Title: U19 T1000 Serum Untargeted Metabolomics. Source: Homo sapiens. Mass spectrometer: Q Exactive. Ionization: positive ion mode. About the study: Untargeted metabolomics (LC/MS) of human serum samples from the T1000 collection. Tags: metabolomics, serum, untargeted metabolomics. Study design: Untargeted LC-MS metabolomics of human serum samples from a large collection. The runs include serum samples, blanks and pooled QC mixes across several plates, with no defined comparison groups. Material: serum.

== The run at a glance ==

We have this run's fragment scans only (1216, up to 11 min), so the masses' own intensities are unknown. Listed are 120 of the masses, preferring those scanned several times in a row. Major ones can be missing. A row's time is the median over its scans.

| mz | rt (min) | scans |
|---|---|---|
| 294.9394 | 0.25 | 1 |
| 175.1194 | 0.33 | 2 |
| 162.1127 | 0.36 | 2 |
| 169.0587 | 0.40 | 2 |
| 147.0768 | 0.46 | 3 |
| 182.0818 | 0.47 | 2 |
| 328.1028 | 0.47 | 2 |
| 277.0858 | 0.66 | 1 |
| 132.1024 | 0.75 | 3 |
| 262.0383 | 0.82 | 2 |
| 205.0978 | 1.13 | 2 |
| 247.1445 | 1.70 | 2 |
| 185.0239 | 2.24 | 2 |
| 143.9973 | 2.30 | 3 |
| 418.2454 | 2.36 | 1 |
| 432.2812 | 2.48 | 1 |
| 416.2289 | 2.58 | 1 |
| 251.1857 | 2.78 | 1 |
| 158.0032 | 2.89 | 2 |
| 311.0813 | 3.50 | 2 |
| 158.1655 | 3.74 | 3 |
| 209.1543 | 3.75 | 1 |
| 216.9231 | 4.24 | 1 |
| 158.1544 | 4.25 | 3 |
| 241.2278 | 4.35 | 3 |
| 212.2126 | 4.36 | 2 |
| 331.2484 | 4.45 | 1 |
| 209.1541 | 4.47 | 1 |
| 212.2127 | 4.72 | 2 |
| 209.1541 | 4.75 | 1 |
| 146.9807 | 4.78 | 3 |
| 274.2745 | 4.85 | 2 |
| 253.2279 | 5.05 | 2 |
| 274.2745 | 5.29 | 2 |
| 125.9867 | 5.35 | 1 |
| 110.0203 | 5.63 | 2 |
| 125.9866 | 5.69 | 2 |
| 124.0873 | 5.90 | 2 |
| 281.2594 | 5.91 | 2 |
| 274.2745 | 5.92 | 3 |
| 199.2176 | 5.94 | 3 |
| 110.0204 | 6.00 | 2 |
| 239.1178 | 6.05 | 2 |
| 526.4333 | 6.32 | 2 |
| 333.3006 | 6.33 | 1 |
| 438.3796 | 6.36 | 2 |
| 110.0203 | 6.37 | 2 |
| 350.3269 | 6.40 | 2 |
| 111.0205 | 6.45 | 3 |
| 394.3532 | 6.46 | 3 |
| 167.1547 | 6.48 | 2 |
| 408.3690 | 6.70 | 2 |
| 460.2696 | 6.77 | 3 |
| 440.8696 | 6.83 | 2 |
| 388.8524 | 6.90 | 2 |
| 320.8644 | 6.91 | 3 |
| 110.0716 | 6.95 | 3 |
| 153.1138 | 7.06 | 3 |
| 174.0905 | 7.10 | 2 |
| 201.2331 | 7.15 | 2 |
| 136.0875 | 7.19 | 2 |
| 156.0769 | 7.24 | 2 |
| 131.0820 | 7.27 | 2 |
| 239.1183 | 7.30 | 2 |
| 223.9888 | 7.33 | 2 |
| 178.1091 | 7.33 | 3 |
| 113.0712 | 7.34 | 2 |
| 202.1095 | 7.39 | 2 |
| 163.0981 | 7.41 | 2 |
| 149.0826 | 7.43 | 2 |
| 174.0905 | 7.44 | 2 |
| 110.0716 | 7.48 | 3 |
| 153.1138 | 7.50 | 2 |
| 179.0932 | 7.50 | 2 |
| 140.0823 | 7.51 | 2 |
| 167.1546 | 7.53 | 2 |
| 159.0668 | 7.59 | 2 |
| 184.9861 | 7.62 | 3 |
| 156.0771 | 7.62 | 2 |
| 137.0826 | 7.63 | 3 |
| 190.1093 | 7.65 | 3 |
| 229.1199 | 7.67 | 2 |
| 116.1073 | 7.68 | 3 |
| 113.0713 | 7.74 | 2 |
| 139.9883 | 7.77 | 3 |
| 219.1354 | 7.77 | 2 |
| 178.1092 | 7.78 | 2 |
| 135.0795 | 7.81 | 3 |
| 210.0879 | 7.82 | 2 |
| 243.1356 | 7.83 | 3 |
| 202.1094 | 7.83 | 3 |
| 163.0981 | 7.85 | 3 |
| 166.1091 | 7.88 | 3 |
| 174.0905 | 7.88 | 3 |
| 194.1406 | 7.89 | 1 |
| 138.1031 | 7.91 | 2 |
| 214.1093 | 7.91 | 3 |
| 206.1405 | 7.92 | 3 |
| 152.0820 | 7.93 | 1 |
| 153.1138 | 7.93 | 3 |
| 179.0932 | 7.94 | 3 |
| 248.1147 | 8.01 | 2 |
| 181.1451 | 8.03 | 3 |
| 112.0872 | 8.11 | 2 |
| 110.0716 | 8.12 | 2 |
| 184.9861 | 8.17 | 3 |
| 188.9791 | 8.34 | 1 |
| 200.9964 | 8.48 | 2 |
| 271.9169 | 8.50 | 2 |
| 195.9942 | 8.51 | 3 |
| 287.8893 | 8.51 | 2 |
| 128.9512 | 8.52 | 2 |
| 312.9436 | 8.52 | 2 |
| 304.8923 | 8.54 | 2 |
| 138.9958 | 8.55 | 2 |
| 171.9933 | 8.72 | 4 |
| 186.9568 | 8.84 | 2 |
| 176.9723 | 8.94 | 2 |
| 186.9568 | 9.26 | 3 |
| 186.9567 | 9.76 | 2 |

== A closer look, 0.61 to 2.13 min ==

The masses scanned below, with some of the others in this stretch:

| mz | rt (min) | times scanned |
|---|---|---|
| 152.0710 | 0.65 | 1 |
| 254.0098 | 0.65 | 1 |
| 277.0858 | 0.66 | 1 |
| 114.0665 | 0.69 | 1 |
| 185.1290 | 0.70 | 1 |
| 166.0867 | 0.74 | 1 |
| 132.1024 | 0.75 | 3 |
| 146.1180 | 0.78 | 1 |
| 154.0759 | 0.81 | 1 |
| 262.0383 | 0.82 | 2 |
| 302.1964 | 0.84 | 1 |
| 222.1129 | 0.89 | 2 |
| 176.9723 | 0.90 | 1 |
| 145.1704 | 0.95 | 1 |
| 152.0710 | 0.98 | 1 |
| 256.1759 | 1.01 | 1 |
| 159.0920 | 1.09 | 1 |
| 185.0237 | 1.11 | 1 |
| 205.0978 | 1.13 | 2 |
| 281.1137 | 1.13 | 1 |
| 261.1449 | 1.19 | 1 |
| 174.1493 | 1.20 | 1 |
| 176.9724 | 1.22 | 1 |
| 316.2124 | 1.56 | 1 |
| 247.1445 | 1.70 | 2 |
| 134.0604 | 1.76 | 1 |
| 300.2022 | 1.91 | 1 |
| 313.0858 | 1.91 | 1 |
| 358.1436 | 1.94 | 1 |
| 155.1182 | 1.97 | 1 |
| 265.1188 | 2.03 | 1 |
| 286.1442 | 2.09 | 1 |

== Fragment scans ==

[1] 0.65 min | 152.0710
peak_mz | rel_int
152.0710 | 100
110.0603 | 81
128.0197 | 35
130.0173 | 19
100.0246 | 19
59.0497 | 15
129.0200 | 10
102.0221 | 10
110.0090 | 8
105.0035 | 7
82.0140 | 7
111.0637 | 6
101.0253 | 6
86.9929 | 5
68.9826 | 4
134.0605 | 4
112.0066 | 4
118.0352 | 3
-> Composition C8H10NO2+; not identified further. May be an in-source fragment. (p = 1.00).
Peak formulas, by exact mass: m/z 59.0497 C3H7O+ (loss of C5H3NO) | m/z 110.0603 C6H8NO+ (loss of C2H2O) | m/z 134.0605 C8H8NO+ (loss of H2O) | m/z 152.0710 C8H10NO2+ (precursor)

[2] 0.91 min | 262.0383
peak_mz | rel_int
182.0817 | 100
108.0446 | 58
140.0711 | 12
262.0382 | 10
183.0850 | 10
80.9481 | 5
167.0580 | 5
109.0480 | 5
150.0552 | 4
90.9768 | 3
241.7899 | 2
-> Ion C9H12NO6S+, likely [M+H]+ of C9H11NO6S; structure open. (p = 0.99). Class: Organic sulfuric acids and derivatives.
Structure candidates for C9H11NO6S [M+H]+, most likely first: 0.28 (4-acetamido-2-methoxyphenyl) hydrogen sulfate, COc1cc(NC(C)=O)ccc1OS(=O)(=O)O | 0.15 COc1ccc(NC(C)=O)cc1OS(=O)(=O)O (in silico) | 0.57 not listed
Peak formulas, by exact mass: m/z 108.0446 C6H6NO+ | m/z 140.0711 C7H10NO2+ | m/z 182.0817 C9H12NO3+ (loss of SO3) | m/z 262.0382 C9H12NO6S+ (precursor)

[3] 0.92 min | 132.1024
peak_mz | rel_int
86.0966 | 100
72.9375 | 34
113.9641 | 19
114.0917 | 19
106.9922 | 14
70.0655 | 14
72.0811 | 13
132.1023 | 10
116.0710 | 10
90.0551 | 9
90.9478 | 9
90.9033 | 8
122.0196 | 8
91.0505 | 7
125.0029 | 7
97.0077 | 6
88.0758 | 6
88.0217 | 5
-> Ion C6H14NO2+, likely [M+H]+ of C6H13NO2; structure open. (p = 0.95). Class: Carboxylic acids and derivatives.
Structure candidates for C6H13NO2 [M+H]+, most likely first: 0.28 Leucine, CC(C)CC(N)C(=O)O | 0.12 Isoleucine, CCC(C)C(N)C(=O)O | 0.05 Norleucine, CCCCC(N)C(=O)O | 0.55 not listed
Peak formulas, by exact mass: m/z 70.0655 C4H8N+ (loss of C2H6O2) | m/z 72.0811 C4H10N+ (loss of C2H4O2) | m/z 86.0966 C5H12N+ (loss of CH2O2) | m/z 88.0758 C4H10NO+ (loss of C2H4O) | m/z 90.0551 C3H8NO2+ (loss of C3H6) | m/z 114.0917 C6H12NO+ (loss of H2O) | m/z 116.0710 C5H10NO2+ (loss of CH4) | m/z 132.1023 C6H14NO2+ (precursor)

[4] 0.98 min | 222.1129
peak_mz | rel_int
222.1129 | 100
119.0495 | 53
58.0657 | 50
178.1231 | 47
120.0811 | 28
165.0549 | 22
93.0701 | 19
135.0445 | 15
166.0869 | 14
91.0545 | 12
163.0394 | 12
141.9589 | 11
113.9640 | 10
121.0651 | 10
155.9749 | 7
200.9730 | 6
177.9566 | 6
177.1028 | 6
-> Composition C12H16NO3+; not identified further. (p = 1.00).
Peak formulas, by exact mass: m/z 58.0657 C3H8N+ | m/z 91.0545 C7H7+ | m/z 93.0701 C7H9+ | m/z 119.0495 C8H7O+ | m/z 120.0811 C8H10N+ | m/z 121.0651 C8H9O+ | m/z 135.0445 C8H7O2+ (loss of C4H9NO) | m/z 163.0394 C9H7O3+ (loss of C3H9N) | m/z 165.0549 C9H9O3+ (loss of C3H7N) | m/z 166.0869 C9H12NO2+ (loss of C3H4O) | m/z 178.1231 C11H16NO+ (loss of CO2) | m/z 222.1129 C12H16NO3+ (precursor)

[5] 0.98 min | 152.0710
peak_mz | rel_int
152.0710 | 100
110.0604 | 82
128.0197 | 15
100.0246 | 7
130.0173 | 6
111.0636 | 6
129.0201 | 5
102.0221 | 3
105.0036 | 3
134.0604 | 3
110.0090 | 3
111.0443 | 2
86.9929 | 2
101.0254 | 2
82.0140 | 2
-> C8H9NO2, seen as [M+H]+; assigned to Acetaminophen, CC(=O)Nc1ccc(O)cc1. (p = 0.95). Class: Phenols.
Structure candidates for C8H9NO2 [M+H]+, most likely first: 0.95 Acetaminophen, CC(=O)Nc1ccc(O)cc1 | 0.05 not listed
Peak formulas, by exact mass: m/z 110.0604 C6H8NO+ (loss of C2H2O) | m/z 152.0710 C8H10NO2+ (precursor)

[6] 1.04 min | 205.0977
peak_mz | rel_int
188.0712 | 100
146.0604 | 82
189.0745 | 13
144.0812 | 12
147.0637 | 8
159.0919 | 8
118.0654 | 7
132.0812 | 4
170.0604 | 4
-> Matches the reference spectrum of Tryptophan. Formula C11H12N2O2, ion [M+H]+, structure NC(Cc1c[nH]c2ccccc12)C(=O)O. Could also be O=C(O)CNCc1c[nH]c2ccccc12. Compound class: Indoles and derivatives.
Peak formulas, by exact mass: m/z 118.0654 C8H8N+ (loss of C3H5NO2) | m/z 132.0812 C9H10N+ (loss of C2H3NO2) | m/z 144.0812 C10H10N+ (loss of CH3NO2) | m/z 146.0604 C9H8NO+ (loss of C2H5NO) | m/z 159.0919 C10H11N2+ (loss of CH2O2) | m/z 170.0604 C11H8NO+ (loss of H2O + NH3) | m/z 188.0712 C11H10NO2+ (loss of NH3)

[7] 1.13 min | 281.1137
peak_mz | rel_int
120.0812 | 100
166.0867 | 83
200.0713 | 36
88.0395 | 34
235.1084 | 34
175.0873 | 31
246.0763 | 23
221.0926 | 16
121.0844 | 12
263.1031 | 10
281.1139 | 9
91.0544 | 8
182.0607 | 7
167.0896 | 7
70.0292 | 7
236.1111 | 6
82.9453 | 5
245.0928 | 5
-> [M+H]+, C13H16N2O5, NC(CC(=O)O)C(=O)NC(Cc1ccccc1)C(=O)O, Asp-Phe [level 2]. Compound class: Carboxylic acids and derivatives.
Peak formulas, by exact mass: m/z 70.0292 C3H4NO+ | m/z 88.0395 C3H6NO2+ | m/z 91.0544 C7H7+ benzyl/tropylium | m/z 120.0812 C8H10N+ phenylalanine immonium | m/z 166.0867 C9H12NO2+ | m/z 175.0873 C10H11N2O+ | m/z 182.0607 C12H8NO+ | m/z 200.0713 C12H10NO2+ | m/z 221.0926 C11H13N2O3+ (loss of C2H4O2) | m/z 235.1084 C12H15N2O3+ (loss of CH2O2) | m/z 245.0928 C13H13N2O3+ (loss of 2 H2O) | m/z 246.0763 C13H12NO4+ (loss of H2O + NH3) | m/z 263.1031 C13H15N2O4+ (loss of H2O) | m/z 281.1139 C13H17N2O5+ (precursor)

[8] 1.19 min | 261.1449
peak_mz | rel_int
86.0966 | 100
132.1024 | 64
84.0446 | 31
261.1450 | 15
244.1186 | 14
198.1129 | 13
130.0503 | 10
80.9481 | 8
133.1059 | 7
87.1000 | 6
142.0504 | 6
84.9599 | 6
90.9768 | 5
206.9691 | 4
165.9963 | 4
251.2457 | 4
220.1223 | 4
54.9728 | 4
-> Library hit: gamma-Glutamylleucine; C11H20N2O5; [M+H]+; NC(CCC(=O)NC(CC(C)C)C(=O)O)C(=O)O. Isomers are not excluded. Compound class: Carboxylic acids and derivatives.
Peak formulas, by exact mass: m/z 84.0446 C4H6NO+ | m/z 86.0966 C5H12N+ | m/z 130.0503 C5H8NO3+ | m/z 132.1024 C6H14NO2+ | m/z 142.0504 C6H8NO3+ | m/z 198.1129 C10H16NO3+ (loss of CH5NO2) | m/z 244.1186 C11H18NO5+ (loss of NH3) | m/z 261.1450 C11H21N2O5+ (precursor)

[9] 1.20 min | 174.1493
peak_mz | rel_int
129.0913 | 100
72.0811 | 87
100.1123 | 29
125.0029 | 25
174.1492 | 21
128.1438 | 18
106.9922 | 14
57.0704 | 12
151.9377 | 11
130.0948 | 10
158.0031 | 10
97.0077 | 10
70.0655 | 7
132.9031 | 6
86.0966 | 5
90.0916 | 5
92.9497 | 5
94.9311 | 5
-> Ion C9H20NO2+, likely [M+H]+ of C9H19NO2; structure open. (p = 0.98).
Structure candidates for C9H19NO2 [M+H]+, most likely first: 0.09 2-(dimethylamino)ethyl 3-methylbutanoate, CC(C)CC(=O)OCCN(C)C | 0.05 2-(dimethylamino)ethyl 2-methylbutanoate, CCC(C)C(=O)OCCN(C)C | 0.04 2-(ethylamino)ethyl 3-methylbutanoate, CCNCCOC(=O)CC(C)C | 0.04 1-(dimethylamino)ethyl pentanoate, CCCCC(=O)OC(C)N(C)C | 0.78 not listed
Peak formulas, by exact mass: m/z 57.0704 C4H9+ | m/z 70.0655 C4H8N+ | m/z 72.0811 C4H10N+ | m/z 86.0966 C5H12N+ (loss of C4H8O2) | m/z 90.0916 C4H12NO+ (loss of C5H8O) | m/z 100.1123 C6H14N+ (loss of C3H6O2) | m/z 128.1438 C8H18N+ (loss of CH2O2) | m/z 129.0913 C7H13O2+ (loss of C2H7N) | m/z 174.1492 C9H20NO2+ (precursor)

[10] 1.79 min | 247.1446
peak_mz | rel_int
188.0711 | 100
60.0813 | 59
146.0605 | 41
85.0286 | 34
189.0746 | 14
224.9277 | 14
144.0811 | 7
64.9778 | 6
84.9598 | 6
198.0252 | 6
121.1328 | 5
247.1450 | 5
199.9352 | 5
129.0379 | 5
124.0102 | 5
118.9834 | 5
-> Tentative: Hypaphorine (C14H18N2O2, [M+H]+), C[N+](C)(C)C(Cc1c[nH]c2ccccc12)C(=O)[O-], or a close isomer. Belongs to Organic acids and derivatives / Carboxylic acids and derivatives.
Peak formulas, by exact mass: m/z 60.0813 C3H10N+ | m/z 144.0811 C10H10N+ | m/z 146.0605 C9H8NO+ | m/z 188.0711 C11H10NO2+ (loss of C3H9N) | m/z 247.1450 C14H19N2O2+ (precursor)

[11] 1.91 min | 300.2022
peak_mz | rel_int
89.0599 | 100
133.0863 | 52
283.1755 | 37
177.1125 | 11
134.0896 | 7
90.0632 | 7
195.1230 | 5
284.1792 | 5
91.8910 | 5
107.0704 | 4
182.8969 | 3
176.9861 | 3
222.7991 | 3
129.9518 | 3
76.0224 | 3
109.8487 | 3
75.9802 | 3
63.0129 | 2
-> C12H26O7, seen as [M+NH4]+; assigned to Hexaethylene glycol, OCCOCCOCCOCCOCCOCCO. (p = 0.92). Class: Organooxygen compounds.
Structure candidates for C12H26O7 [M+NH4]+, most likely first: 0.92 Hexaethylene glycol, OCCOCCOCCOCCOCCOCCO | 0.08 not listed
Peak formulas, by exact mass: m/z 89.0599 C4H9O2+ | m/z 133.0863 C6H13O3+ | m/z 195.1230 C8H19O5+ | m/z 283.1755 C12H27O7+ (loss of NH3)

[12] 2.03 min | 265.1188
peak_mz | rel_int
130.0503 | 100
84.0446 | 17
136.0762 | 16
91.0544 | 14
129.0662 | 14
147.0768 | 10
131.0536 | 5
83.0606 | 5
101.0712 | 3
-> C13H16N2O4, seen as [M+H]+. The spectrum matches Phenylacetylglutamine, NC(=O)CCC(NC(=O)Cc1ccccc1)C(=O)O (MSI level 2). Class: Organic acids and derivatives / Carboxylic acids and derivatives.
Peak formulas, by exact mass: m/z 83.0606 C4H7N2+ | m/z 84.0446 C4H6NO+ | m/z 91.0544 C7H7+ benzyl/tropylium | m/z 101.0712 C4H9N2O+ | m/z 129.0662 C5H9N2O2+ | m/z 130.0503 C5H8NO3+ | m/z 136.0762 C8H10NO+ | m/z 147.0768 C5H11N2O3+

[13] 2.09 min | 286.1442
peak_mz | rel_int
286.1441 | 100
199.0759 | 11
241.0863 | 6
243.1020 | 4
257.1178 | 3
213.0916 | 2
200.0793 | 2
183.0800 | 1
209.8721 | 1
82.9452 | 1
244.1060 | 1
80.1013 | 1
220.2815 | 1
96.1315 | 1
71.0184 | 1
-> Composition C17H20NO3+; not identified further. (p = 0.95).
Peak formulas, by exact mass: m/z 183.0800 C13H11O+ | m/z 199.0759 C13H11O2+ (loss of C4H9NO) | m/z 213.0916 C14H13O2+ (loss of C3H7NO) | m/z 241.0863 C15H13O3+ (loss of C2H7N) | m/z 243.1020 C15H15O3+ (loss of C2H5N) | m/z 257.1178 C16H17O3+ (loss of CH3N) | m/z 286.1441 C17H20NO3+ (precursor)

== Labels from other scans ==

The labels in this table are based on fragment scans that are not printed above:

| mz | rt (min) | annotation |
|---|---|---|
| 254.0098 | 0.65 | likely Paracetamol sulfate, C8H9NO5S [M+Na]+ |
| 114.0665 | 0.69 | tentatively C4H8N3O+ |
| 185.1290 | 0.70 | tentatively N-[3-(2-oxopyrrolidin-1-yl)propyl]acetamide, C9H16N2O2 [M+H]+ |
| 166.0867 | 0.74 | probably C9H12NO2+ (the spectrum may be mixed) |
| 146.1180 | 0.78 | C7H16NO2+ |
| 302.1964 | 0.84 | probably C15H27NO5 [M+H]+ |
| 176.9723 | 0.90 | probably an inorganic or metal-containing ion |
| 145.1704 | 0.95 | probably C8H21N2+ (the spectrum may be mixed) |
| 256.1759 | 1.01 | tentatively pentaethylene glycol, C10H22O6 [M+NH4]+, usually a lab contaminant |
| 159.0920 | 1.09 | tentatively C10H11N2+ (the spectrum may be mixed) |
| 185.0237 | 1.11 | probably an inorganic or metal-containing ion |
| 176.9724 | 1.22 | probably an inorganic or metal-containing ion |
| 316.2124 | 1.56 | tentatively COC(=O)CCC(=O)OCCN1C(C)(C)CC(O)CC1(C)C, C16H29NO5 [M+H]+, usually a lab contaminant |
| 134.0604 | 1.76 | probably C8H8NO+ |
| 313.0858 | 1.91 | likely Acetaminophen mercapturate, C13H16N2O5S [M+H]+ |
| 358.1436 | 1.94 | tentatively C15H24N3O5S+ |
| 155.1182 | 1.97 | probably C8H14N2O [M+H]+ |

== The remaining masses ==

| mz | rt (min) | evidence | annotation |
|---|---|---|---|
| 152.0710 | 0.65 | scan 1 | C8H10NO2+ |
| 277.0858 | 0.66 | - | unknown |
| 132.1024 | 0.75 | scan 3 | probably C6H13NO2 [M+H]+ |
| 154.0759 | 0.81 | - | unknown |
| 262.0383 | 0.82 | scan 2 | probably C9H11NO6S [M+H]+ |
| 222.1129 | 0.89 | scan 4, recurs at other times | C12H16NO3+ (perhaps background, or a peak's tail) |
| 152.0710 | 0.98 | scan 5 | Acetaminophen, C8H9NO2 [M+H]+ |
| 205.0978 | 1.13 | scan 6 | putatively Tryptophan or an isomer, C11H12N2O2 [M+H]+ |
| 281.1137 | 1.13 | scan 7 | putatively Asp-Phe, C13H16N2O5 [M+H]+ |
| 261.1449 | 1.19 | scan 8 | putatively gamma-Glutamylleucine or an isomer, C11H20N2O5 [M+H]+ |
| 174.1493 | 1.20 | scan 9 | probably C9H19NO2 [M+H]+ |
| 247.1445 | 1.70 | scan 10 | tentatively Hypaphorine or an isomer, C14H18N2O2 [M+H]+ |
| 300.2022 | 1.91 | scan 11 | Hexaethylene glycol, C12H26O7 [M+NH4]+, usually a lab contaminant |
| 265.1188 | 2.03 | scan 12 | putatively Phenylacetylglutamine, C13H16N2O4 [M+H]+ |
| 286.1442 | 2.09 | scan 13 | C17H20NO3+ |